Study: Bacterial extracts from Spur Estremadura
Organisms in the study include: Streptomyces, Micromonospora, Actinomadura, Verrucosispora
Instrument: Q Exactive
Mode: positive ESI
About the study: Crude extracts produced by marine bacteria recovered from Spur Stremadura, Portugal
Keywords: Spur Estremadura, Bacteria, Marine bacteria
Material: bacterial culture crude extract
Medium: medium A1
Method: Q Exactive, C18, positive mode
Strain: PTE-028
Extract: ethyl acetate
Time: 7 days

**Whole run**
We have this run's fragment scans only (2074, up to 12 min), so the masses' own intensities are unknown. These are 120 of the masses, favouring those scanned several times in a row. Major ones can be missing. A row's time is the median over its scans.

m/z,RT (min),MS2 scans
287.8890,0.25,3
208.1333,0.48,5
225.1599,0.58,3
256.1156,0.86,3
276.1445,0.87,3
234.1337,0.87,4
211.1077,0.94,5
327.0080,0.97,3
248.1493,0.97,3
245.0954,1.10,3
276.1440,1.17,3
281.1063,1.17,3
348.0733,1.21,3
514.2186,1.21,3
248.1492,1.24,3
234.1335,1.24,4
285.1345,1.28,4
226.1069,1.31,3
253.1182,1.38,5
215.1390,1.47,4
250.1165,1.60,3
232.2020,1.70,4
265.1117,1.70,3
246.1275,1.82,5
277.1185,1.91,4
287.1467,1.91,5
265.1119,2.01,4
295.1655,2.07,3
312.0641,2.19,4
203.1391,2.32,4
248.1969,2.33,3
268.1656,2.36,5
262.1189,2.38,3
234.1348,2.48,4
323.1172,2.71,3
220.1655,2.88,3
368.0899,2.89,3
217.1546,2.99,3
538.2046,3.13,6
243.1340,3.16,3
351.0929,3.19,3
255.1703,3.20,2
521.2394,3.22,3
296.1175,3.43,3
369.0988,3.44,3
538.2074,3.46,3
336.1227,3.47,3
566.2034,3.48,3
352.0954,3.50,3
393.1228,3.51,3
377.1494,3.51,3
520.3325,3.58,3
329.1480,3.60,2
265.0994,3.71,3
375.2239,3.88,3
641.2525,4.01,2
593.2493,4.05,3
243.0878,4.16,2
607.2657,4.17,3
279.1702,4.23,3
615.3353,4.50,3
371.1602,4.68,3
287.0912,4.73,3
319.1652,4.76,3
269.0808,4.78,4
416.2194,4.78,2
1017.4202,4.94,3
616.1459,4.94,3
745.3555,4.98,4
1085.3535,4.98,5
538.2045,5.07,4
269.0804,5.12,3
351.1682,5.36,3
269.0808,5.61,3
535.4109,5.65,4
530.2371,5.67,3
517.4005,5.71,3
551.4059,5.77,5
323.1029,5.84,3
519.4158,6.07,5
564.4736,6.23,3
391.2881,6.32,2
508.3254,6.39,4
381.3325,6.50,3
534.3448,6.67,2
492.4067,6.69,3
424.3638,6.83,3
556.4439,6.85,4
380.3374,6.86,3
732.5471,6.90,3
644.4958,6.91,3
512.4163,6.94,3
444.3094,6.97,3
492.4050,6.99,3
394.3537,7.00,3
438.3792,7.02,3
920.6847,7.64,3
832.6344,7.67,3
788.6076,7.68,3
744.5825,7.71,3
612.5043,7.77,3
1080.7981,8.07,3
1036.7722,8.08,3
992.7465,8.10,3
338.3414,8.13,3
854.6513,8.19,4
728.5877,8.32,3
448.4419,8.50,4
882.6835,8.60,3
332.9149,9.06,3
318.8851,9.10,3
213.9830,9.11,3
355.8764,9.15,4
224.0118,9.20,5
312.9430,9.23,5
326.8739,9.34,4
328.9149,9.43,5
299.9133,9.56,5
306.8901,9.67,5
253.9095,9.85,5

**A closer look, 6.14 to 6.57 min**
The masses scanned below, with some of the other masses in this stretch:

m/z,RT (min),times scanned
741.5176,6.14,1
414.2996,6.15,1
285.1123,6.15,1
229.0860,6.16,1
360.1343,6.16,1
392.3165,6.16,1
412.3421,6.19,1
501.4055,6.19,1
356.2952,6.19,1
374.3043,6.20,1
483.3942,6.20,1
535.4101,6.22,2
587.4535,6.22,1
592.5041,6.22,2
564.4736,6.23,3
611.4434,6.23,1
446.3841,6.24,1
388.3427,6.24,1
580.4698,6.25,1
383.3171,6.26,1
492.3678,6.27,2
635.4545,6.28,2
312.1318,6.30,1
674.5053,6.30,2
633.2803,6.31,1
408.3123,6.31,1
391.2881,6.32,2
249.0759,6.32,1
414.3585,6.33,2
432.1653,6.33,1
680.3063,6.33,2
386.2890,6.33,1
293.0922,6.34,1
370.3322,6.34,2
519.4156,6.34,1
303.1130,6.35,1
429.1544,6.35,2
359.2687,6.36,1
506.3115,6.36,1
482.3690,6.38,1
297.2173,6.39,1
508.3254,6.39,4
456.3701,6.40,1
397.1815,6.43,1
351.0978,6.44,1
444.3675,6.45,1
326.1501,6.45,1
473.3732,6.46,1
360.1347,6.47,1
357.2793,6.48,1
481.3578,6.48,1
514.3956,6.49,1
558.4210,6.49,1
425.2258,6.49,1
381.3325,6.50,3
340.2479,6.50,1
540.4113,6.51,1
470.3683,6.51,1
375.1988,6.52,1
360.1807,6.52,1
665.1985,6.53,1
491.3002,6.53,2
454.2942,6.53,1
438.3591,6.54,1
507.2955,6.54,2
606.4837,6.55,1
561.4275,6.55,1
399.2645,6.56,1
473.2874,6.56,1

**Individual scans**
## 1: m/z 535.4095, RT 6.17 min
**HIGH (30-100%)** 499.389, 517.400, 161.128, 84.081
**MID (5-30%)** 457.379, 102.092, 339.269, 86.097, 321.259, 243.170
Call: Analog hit: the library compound | CC(CCC(=O)OCC(C)(C)N)C1CCC2C3CC(O)C4CC(O)CCC4(C)C3CCC12C | [M+H]+ | delta +71.0371 | +C3H5NO. That gives C31H54N2O5 ([M+H]+). Treat the relationship as a lead only.
Peaks: 517.400: C31H53N2O4+ (H2O lost); 499.389: C31H51N2O3+ (2 H2O lost); 243.170: C12H23N2O3+; 161.128: C7H17N2O2+

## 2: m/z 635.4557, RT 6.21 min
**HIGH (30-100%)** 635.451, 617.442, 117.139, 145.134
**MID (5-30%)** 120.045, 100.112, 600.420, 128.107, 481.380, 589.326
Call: Precursor loses H2O + NH3 to 600.420. Fragments with one fitting formula: 117.139 C6H17N2+, 100.112 C6H14N+.

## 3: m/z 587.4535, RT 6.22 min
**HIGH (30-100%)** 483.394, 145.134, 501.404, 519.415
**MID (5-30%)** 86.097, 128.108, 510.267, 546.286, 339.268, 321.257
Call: Fragments with one fitting formula: 128.108 C7H14NO+, 86.097 C5H12N+.

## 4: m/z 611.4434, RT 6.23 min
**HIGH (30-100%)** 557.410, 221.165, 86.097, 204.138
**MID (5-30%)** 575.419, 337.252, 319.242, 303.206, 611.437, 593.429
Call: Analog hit: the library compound | CC(CCC(=O)Oc1cccc(N2CCNCC2)c1)C1CCC2C3C(O)CC4CC(O)CCC4(C)C3CC(O)C12C | [M+H]+ | delta +42.0470 | +C3H6. Formula C37H58N2O5, [M+H]+. Treat the relationship as a lead only.
Peaks: 611.437: C37H59N2O5+ (precursor); 593.429: C37H57N2O4+ (H2O lost); 575.419: C37H55N2O3+ (2 H2O lost); 557.410: C37H53N2O2+ (3 H2O lost); 337.252: C24H33O+; 319.242: C24H31+; 303.206: C18H27N2O2+; 221.165: C13H21N2O+

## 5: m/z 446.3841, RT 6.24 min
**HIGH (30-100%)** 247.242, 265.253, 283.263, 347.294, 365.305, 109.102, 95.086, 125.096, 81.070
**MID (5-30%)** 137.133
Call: Ranked ion formulas (unconfirmed): C25H52NO5+, score 0.59. The first would be C25H48O5 as [M+NH4]+. Assuming C25H52NO5+: assigned ions: 365.305 C23H41O3+, 347.294 C23H39O2+, 283.263 C18H35O2+, 137.133 C10H17+, 125.096 C8H13O+, 109.102 C8H13+, 95.086 C7H11+, 81.070 C6H9+.

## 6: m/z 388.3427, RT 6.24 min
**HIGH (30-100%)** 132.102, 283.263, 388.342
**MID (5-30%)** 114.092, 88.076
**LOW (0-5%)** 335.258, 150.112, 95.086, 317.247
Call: Likely formula C22H45NO4 ([M+H]+, ion C22H46NO4+). Likely class: Fatty Acyls.
Peaks: 388.342: C22H46NO4+ (precursor); 283.263: C18H35O2+ (C4H11NO2 lost); 132.102: C6H14NO2+; 114.092: C6H12NO+; 88.076: C4H10NO+
Structure candidates for C22H45NO4 [M+H]+, most likely first: 2-[bis(2-hydroxyethyl)amino]ethyl hexadecanoate, CCCCCCCCCCCCCCCC(=O)OCCN(CCO)CCO 0.43; not listed 0.57

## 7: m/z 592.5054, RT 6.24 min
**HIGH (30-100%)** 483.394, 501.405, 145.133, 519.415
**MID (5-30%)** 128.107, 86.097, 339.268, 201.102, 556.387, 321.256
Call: Tentative composition C35H66N3O4+. This scan alone may not settle the call. Some main peaks are unassigned, so the spectrum may be mixed.

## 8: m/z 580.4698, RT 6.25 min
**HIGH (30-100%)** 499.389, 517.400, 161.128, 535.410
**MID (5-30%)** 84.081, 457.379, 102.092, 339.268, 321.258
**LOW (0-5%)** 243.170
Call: Precursor loses C2H7N to 535.410. Fragments with one fitting formula: 102.092 C5H12NO+, 84.081 C5H10N+. Commonly read as 84.081 (lysine or pipecolate immonium), though other structures fit.

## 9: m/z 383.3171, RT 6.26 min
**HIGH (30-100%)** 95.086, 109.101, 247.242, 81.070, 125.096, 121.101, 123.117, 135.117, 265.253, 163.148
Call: Tentative composition C23H43O4+.
Peaks: 265.253: C18H33O+ (C5H10O3 lost); 247.242: C18H31+ (C5H12O4 lost); 163.148: C12H19+; 135.117: C10H15+; 125.096: C8H13O+; 123.117: C9H15+; 121.101: C9H13+; 109.101: C8H13+; 95.086: C7H11+; 81.070: C6H9+

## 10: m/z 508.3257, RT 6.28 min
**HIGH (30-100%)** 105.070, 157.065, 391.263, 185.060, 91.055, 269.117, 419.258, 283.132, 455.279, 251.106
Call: Fragments with one fitting formula: 105.070 C8H9+, 91.055 C7H7+. Commonly read as 91.055 (benzyl or tropylium), though other structures fit.

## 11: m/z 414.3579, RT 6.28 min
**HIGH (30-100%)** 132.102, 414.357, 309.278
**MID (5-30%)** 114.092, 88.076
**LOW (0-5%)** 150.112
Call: Composition C24H48NO4+; not identified further. Likely class: Fatty Acyls.
Peaks: 414.357: C24H48NO4+ (precursor); 309.278: C20H37O2+ (C4H11NO2 lost); 150.112: C6H16NO3+; 132.102: C6H14NO2+; 114.092: C6H12NO+; 88.076: C4H10NO+

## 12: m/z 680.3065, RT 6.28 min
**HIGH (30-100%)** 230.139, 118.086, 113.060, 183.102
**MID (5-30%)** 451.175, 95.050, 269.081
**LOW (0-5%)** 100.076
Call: Ranked ion formulas (unconfirmed): C37H46NO11+, score 0.39. Fragments with one fitting formula: 118.086 C5H12NO2+, 113.060 C6H9O2+, 95.050 C6H7O+.

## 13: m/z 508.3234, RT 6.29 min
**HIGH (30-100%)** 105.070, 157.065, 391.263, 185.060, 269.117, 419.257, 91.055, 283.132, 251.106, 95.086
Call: Fragments with one fitting formula: 105.070 C8H9+, 95.086 C7H11+, 91.055 C7H7+. Commonly read as 91.055 (benzyl or tropylium), though other structures fit.

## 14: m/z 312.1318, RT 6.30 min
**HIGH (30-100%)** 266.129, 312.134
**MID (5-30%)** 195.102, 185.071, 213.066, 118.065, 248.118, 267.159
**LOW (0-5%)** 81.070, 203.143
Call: Likely formula C17H17N3O3 ([M+H]+, ion C17H18N3O3+).
Peaks: 312.134: C17H18N3O3+ (precursor); 266.129: C16H16N3O+ (CH2O2 lost); 248.118: C16H14N3+ (CH2O2 + H2O lost); 213.066: C12H9N2O2+ (C5H9NO lost); 195.102: C11H15O3+ (C6H3N3 lost); 185.071: C11H9N2O+ (C6H9NO2 lost); 118.065: C8H8N+ (C9H10N2O3 lost); 81.070: C6H9+
Structure candidates for C17H17N3O3 [M+H]+, most likely first: CC(C)C(NC(=O)c1cc2c(cn1)[nH]c1ccccc12)C(=O)O 0.31; CC(C)C(NC(=O)c1nccc2c1[nH]c1ccccc12)C(=O)O (in silico) 0.09; not listed 0.60

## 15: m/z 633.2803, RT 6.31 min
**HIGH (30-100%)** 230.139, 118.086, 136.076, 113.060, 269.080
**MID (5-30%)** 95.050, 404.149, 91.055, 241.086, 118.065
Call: Fragments with one fitting formula: 118.086 C5H12NO2+, 118.065 C8H8N+, 113.060 C6H9O2+, 95.050 C6H7O+, 91.055 C7H7+.

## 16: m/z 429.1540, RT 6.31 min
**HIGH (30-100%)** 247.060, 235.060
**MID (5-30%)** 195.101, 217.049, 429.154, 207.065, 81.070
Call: Composition C23H25O8+; not identified further.
Peaks: 429.154: C23H25O8+ (precursor); 247.060: C13H11O5+ (C10H14O3 lost); 235.060: C12H11O5+ (C11H14O3 lost); 217.049: C12H9O4+; 207.065: C11H11O4+; 195.101: C11H15O3+; 81.070: C6H9+

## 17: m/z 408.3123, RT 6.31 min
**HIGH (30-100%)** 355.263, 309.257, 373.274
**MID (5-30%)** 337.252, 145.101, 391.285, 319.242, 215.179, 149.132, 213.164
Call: C24H38O4, [M+NH4]+: 12-Ketolithocholic acid or an isomer (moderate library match). CC(CCC(=O)O)C1CCC2C3CCC4CC(O)CCC4(C)C3CC(=O)C12C. (Steroids and steroid derivatives).
Peaks: 391.285: C24H39O4+ (NH3 lost); 373.274: C24H37O3+ (H2O + NH3 lost); 355.263: C24H35O2+ (2 H2O + NH3 lost); 337.252: C24H33O+; 309.257: C23H33+; 215.179: C16H23+ (C8H19NO4 lost); 213.164: C16H21+; 149.132: C11H17+; 145.101: C11H13+

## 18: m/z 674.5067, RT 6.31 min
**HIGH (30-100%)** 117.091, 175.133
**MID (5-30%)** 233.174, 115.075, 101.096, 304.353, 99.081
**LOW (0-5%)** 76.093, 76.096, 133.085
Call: [M+NH4]+ of C33H68O12; best candidate, uncertain: PPG (11), CC(O)COC(C)COC(C)COC(C)COC(C)COC(C)COC(C)COC(C)COC(C)COC(C)COC(C)CO. Likely class: Organooxygen compounds.
Peaks: 233.174: C12H25O4+; 175.133: C9H19O3+; 117.091: C6H13O2+; 115.075: C6H11O2+; 101.096: C6H13O+; 99.081: C6H11O+
Structure candidates for C33H68O12 [M+NH4]+, most likely first: PPG (11), CC(O)COC(C)COC(C)COC(C)COC(C)COC(C)COC(C)COC(C)COC(C)COC(C)COC(C)CO 0.70; not listed 0.30

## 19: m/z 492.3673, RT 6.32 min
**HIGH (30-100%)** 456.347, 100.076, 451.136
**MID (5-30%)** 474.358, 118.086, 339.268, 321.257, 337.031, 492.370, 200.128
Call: Likely Val-DCA, CC(C)C(NC(=O)CCC(C)C1CCC2C3CCC4CC(O)CCC4(C)C3CC(O)C12C)C(=O)O or a close isomer (C29H49NO5, [M+H]+). Likely class: Steroids and steroid derivatives.
Peaks: 492.370: C29H50NO5+ (precursor); 474.358: C29H48NO4+ (H2O lost); 456.347: C29H46NO3+ (2 H2O lost); 200.128: C10H18NO3+; 118.086: C5H12NO2+; 100.076: C5H10NO+

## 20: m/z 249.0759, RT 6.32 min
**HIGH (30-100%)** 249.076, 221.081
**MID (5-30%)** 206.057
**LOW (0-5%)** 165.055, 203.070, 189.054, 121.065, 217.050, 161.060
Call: Composition C13H13O5+; not identified further.
Peaks: 249.076: C13H13O5+ (precursor); 221.081: C12H13O4+ (CO lost); 206.057: C11H10O4+•; 203.070: C12H11O3+ (CH2O2 lost); 165.055: C9H9O3+ (C4H4O2 lost)

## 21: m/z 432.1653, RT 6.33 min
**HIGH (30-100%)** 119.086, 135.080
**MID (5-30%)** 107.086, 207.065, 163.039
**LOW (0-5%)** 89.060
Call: Likely formula C22H22O8 ([M+NH4]+, ion C22H26NO8+).
Peaks: 207.065: C11H11O4+; 163.039: C9H7O3+; 135.080: C9H11O+; 119.086: C9H11+; 107.086: C8H11+
Structure candidates for C22H22O8 [M+NH4]+, most likely first: Podophyllotoxin, COc1cc(C2c3cc4c(cc3C(O)C3COC(=O)C23)OCO4)cc(OC)c1OC 0.17; not listed 0.83

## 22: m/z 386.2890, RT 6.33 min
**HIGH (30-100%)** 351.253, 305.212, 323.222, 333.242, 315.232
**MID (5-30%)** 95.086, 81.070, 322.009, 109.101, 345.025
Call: Tentative composition C21H40NO5+.
Peaks: 351.253: C21H35O4+ (H2O + NH3 lost); 333.242: C21H33O3+ (2 H2O + NH3 lost); 323.222: C19H31O4+; 315.232: C21H31O2+; 305.212: C19H29O3+; 109.101: C8H13+; 95.086: C7H11+; 81.070: C6H9+
Structure candidates for C21H36O5 [M+NH4]+, most likely first: Beta-Cortol, CC12CCC(O)CC1CCC1C2C(O)CC2(C)C1CCC2(O)C(O)CO 0.18; not listed 0.82

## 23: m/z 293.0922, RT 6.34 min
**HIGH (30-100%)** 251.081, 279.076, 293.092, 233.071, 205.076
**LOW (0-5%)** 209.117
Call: Likely formula C17H12N2O3 ([M+H]+, ion C17H13N2O3+).
Peaks: 293.092: C17H13N2O3+ (precursor); 279.076: C16H11N2O3+ (CH2 lost); 251.081: C15H11N2O2+ (C2H2O lost); 233.071: C15H9N2O+ (C2H4O2 lost); 205.076: C14H9N2+ (C3H4O3 lost)
Structure candidates for C17H12N2O3 [M+H]+, most likely first: methyl 1-(furan-3-yl)-9H-pyrido[3,4-b]indole-3-carboxylate, COC(=O)c1cc2c([nH]c3ccccc32)c(-c2ccoc2)n1 0.38; methyl 1-(furan-2-yl)-9H-pyrido[3,4-b]indole-3-carboxylate, COC(=O)c1cc2c([nH]c3ccccc32)c(-c2ccco2)n1 0.21; not listed 0.41

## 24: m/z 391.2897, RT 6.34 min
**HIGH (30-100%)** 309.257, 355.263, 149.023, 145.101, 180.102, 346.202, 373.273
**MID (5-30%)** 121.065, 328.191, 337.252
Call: Fragments with one fitting formula: 145.101 C11H13+.

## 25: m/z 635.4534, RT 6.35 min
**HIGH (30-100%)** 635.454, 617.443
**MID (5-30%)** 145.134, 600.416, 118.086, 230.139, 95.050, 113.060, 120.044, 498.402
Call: Precursor loses H2O to 617.443, H2O + NH3 to 600.416. Fragments with one fitting formula: 118.086 C5H12NO2+, 113.060 C6H9O2+, 95.050 C6H7O+.

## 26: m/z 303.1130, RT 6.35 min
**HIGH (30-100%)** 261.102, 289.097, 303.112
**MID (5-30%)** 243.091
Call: [M+H]+ of C19H14N2O2; best candidate, uncertain: methyl 1-phenyl-9H-pyrido[3,4-b]indole-3-carboxylate, COC(=O)c1cc2c([nH]c3ccccc32)c(-c2ccccc2)n1.
Peaks: 303.112: C19H15N2O2+ (precursor); 289.097: C18H13N2O2+ (CH2 lost); 261.102: C17H13N2O+ (C2H2O lost); 243.091: C17H11N2+ (C2H4O2 lost)
Structure candidates for C19H14N2O2 [M+H]+, most likely first: methyl 1-phenyl-9H-pyrido[3,4-b]indole-3-carboxylate, COC(=O)c1cc2c([nH]c3ccccc32)c(-c2ccccc2)n1 0.53; methyl 5-phenylpyrimido[1,6-a]indole-3-carboxylate, COC(=O)c1cc2c(-c3ccccc3)c3ccccc3n2cn1 0.13; not listed 0.34

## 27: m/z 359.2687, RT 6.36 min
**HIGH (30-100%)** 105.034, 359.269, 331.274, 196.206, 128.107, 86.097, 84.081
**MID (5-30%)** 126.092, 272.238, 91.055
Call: Tentative composition C22H35N2O2+.
Peaks: 359.269: C22H35N2O2+ (precursor); 331.274: C21H35N2O+ (CO lost); 272.238: C19H30N+ (C3H5NO2 lost); 196.206: C13H26N+ (C9H9NO2 lost); 128.107: C7H14NO+; 126.092: C7H12NO+; 105.034: C7H5O+; 91.055: C7H7+; 86.097: C5H12N+; 84.081: C5H10N+

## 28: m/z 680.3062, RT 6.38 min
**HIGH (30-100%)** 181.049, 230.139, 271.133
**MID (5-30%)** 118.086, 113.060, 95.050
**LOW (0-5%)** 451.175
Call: Ranked ion formulas (unconfirmed): C37H46NO11+, score 0.39. Fragments with one fitting formula: 118.086 C5H12NO2+, 113.060 C6H9O2+, 95.050 C6H7O+.

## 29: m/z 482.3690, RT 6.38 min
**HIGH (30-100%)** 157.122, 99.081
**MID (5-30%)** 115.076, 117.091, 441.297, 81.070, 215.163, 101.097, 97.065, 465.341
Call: Likely formula C24H48O8 ([M+NH4]+, ion C24H52NO8+).
Peaks: 465.341: C24H49O8+ (NH3 lost); 157.122: C9H17O2+; 117.091: C6H13O2+; 115.076: C6H11O2+; 101.097: C6H13O+; 99.081: C6H11O+; 97.065: C6H9O+; 81.070: C6H9+
Structure candidates for C24H48O8 [M+NH4]+, most likely first: C=CCOCC(C)OCC(C)OCC(C)OCC(C)OCC(C)OCC(C)OCC(C)O (in silico) 0.16; 1,5,9,13,17,21,25,29-octaoxacyclodotriacontane, C1COCCCOCCCOCCCOCCCOCCCOCCCOCCCOC1 0.05; CCC(C)(C)C(=O)OCCCOCCCOCCCOCCCOCCCOCCCO 0.05; not listed 0.74

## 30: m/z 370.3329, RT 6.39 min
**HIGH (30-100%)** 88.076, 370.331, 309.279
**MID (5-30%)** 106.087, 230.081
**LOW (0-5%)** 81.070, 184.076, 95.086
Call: Lipid FA 18:1 amide of diethanolamine (C22H43NO3, [M+H]+); chains and positions are not fixed.
Peaks: 370.331: C22H44NO3+ (precursor); 309.279: C20H37O2+ (C2H7NO lost); 106.087: C4H12NO2+; 88.076: C4H10NO+; 81.070: C6H9+

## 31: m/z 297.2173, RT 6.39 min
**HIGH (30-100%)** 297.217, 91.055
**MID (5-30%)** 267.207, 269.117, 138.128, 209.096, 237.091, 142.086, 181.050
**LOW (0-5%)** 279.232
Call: Tentative composition C16H29N2O3+.
Peaks: 297.217: C16H29N2O3+ (precursor); 267.207: C15H27N2O2+ (CH2O lost); 142.086: C7H12NO2+ (C9H17NO lost); 138.128: C9H16N+ (C7H13NO3 lost); 91.055: C7H7+

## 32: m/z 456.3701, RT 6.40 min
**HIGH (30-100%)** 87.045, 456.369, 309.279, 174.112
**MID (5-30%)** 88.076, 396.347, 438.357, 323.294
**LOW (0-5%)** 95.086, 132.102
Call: Likely formula C26H49NO5 ([M+H]+, ion C26H50NO5+).
Peaks: 456.369: C26H50NO5+ (precursor); 438.357: C26H48NO4+ (H2O lost); 396.347: C24H46NO3+ (C2H4O2 lost); 323.294: C21H39O2+ (C5H11NO3 lost); 309.279: C20H37O2+ (C6H13NO3 lost); 174.112: C8H16NO3+; 132.102: C6H14NO2+; 95.086: C7H11+; 88.076: C4H10NO+; 87.045: C4H7O2+
Structure candidates for C26H49NO5 [M+H]+, most likely first: CCCCCCCCC=CCCCCCCCC(=O)OCCN(CCO)CCOC(C)=O (in silico) 0.22; not listed 0.78

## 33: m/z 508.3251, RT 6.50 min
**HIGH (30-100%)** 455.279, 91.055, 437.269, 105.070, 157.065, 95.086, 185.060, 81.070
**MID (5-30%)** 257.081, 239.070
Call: Ranked ion formulas (unconfirmed): C28H46NO7+, score 0.41. Fragments with one fitting formula: 105.070 C8H9+, 95.086 C7H11+, 91.055 C7H7+, 81.070 C6H9+. Commonly read as 91.055 (benzyl or tropylium), though other structures fit.

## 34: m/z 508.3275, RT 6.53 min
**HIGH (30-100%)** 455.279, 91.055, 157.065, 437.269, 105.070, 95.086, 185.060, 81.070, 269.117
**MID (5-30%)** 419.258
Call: Ranked ion formulas (unconfirmed): C28H46NO7+, score 0.71. Assuming C28H46NO7+: fragment formulas: 455.279 C28H39O5+, 437.269 C28H37O4+, 419.258 C28H35O3+, 269.117 C17H17O3+, 185.060 C12H9O2+, 157.065 C11H9O+, 105.070 C8H9+, 95.086 C7H11+, 91.055 C7H7+, 81.070 C6H9+.

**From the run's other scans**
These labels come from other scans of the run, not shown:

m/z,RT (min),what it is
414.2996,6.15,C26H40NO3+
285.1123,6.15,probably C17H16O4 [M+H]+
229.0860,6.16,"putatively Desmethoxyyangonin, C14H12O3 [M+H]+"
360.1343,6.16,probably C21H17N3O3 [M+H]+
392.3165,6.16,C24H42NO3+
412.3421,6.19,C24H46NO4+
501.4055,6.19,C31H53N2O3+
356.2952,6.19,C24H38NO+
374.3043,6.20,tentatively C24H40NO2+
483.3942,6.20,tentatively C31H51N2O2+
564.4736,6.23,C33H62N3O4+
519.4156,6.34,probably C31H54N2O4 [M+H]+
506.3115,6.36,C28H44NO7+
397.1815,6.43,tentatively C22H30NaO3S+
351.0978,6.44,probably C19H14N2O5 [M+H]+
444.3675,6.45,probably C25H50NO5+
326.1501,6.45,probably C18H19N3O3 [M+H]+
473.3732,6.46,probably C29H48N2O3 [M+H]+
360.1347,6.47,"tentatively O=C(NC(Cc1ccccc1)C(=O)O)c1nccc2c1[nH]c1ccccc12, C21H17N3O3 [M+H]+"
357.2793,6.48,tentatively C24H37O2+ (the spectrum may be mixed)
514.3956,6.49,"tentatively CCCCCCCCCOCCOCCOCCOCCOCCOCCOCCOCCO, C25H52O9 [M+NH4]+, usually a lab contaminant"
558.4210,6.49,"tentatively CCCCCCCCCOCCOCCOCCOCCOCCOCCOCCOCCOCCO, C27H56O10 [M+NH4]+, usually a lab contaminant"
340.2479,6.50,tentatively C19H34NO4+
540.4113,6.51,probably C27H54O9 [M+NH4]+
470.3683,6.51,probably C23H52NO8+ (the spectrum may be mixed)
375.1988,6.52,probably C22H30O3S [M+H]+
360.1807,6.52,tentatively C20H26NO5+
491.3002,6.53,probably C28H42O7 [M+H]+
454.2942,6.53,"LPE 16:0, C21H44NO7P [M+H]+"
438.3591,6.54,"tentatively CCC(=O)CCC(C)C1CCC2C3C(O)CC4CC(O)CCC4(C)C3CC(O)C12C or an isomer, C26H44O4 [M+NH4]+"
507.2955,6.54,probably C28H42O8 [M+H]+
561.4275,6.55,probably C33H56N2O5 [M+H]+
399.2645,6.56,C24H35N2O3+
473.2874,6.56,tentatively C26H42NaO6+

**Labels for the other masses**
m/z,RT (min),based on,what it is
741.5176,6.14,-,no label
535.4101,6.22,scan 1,probably C31H54N2O5 [M+H]+
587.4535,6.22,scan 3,no label
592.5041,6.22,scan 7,tentatively C35H66N3O4+ (the spectrum may be mixed)
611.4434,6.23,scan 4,probably C37H58N2O5 [M+H]+
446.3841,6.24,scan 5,no label
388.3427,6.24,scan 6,probably C22H45NO4 [M+H]+
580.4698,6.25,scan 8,no label
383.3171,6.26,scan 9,tentatively C23H43O4+
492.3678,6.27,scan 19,"likely Val-DCA or an isomer, C29H49NO5 [M+H]+"
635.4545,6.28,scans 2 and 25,no label
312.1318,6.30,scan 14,probably C17H17N3O3 [M+H]+
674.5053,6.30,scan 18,"tentatively PPG (11), C33H68O12 [M+NH4]+, usually a lab contaminant"
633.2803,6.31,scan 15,no label
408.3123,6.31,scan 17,"tentatively 12-Ketolithocholic acid or an isomer, C24H38O4 [M+NH4]+"
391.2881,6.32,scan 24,no label
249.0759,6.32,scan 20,C13H13O5+
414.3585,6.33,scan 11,C24H48NO4+
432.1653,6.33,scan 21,probably C22H22O8 [M+NH4]+
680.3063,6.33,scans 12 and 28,no label
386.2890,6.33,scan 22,tentatively C21H40NO5+
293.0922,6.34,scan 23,probably C17H12N2O3 [M+H]+
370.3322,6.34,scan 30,"FA 18:1 amide of diethanolamine, C22H43NO3 [M+H]+, usually a lab contaminant"
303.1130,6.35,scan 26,"tentatively methyl 1-phenyl-9H-pyrido[3,4-b]indole-3-carboxylate, C19H14N2O2 [M+H]+"
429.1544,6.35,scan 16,C23H25O8+
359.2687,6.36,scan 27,tentatively C22H35N2O2+
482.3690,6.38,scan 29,probably C24H48O8 [M+NH4]+
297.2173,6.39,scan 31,tentatively C16H29N2O3+
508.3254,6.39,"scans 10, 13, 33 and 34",no label
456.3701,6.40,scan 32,probably C26H49NO5 [M+H]+
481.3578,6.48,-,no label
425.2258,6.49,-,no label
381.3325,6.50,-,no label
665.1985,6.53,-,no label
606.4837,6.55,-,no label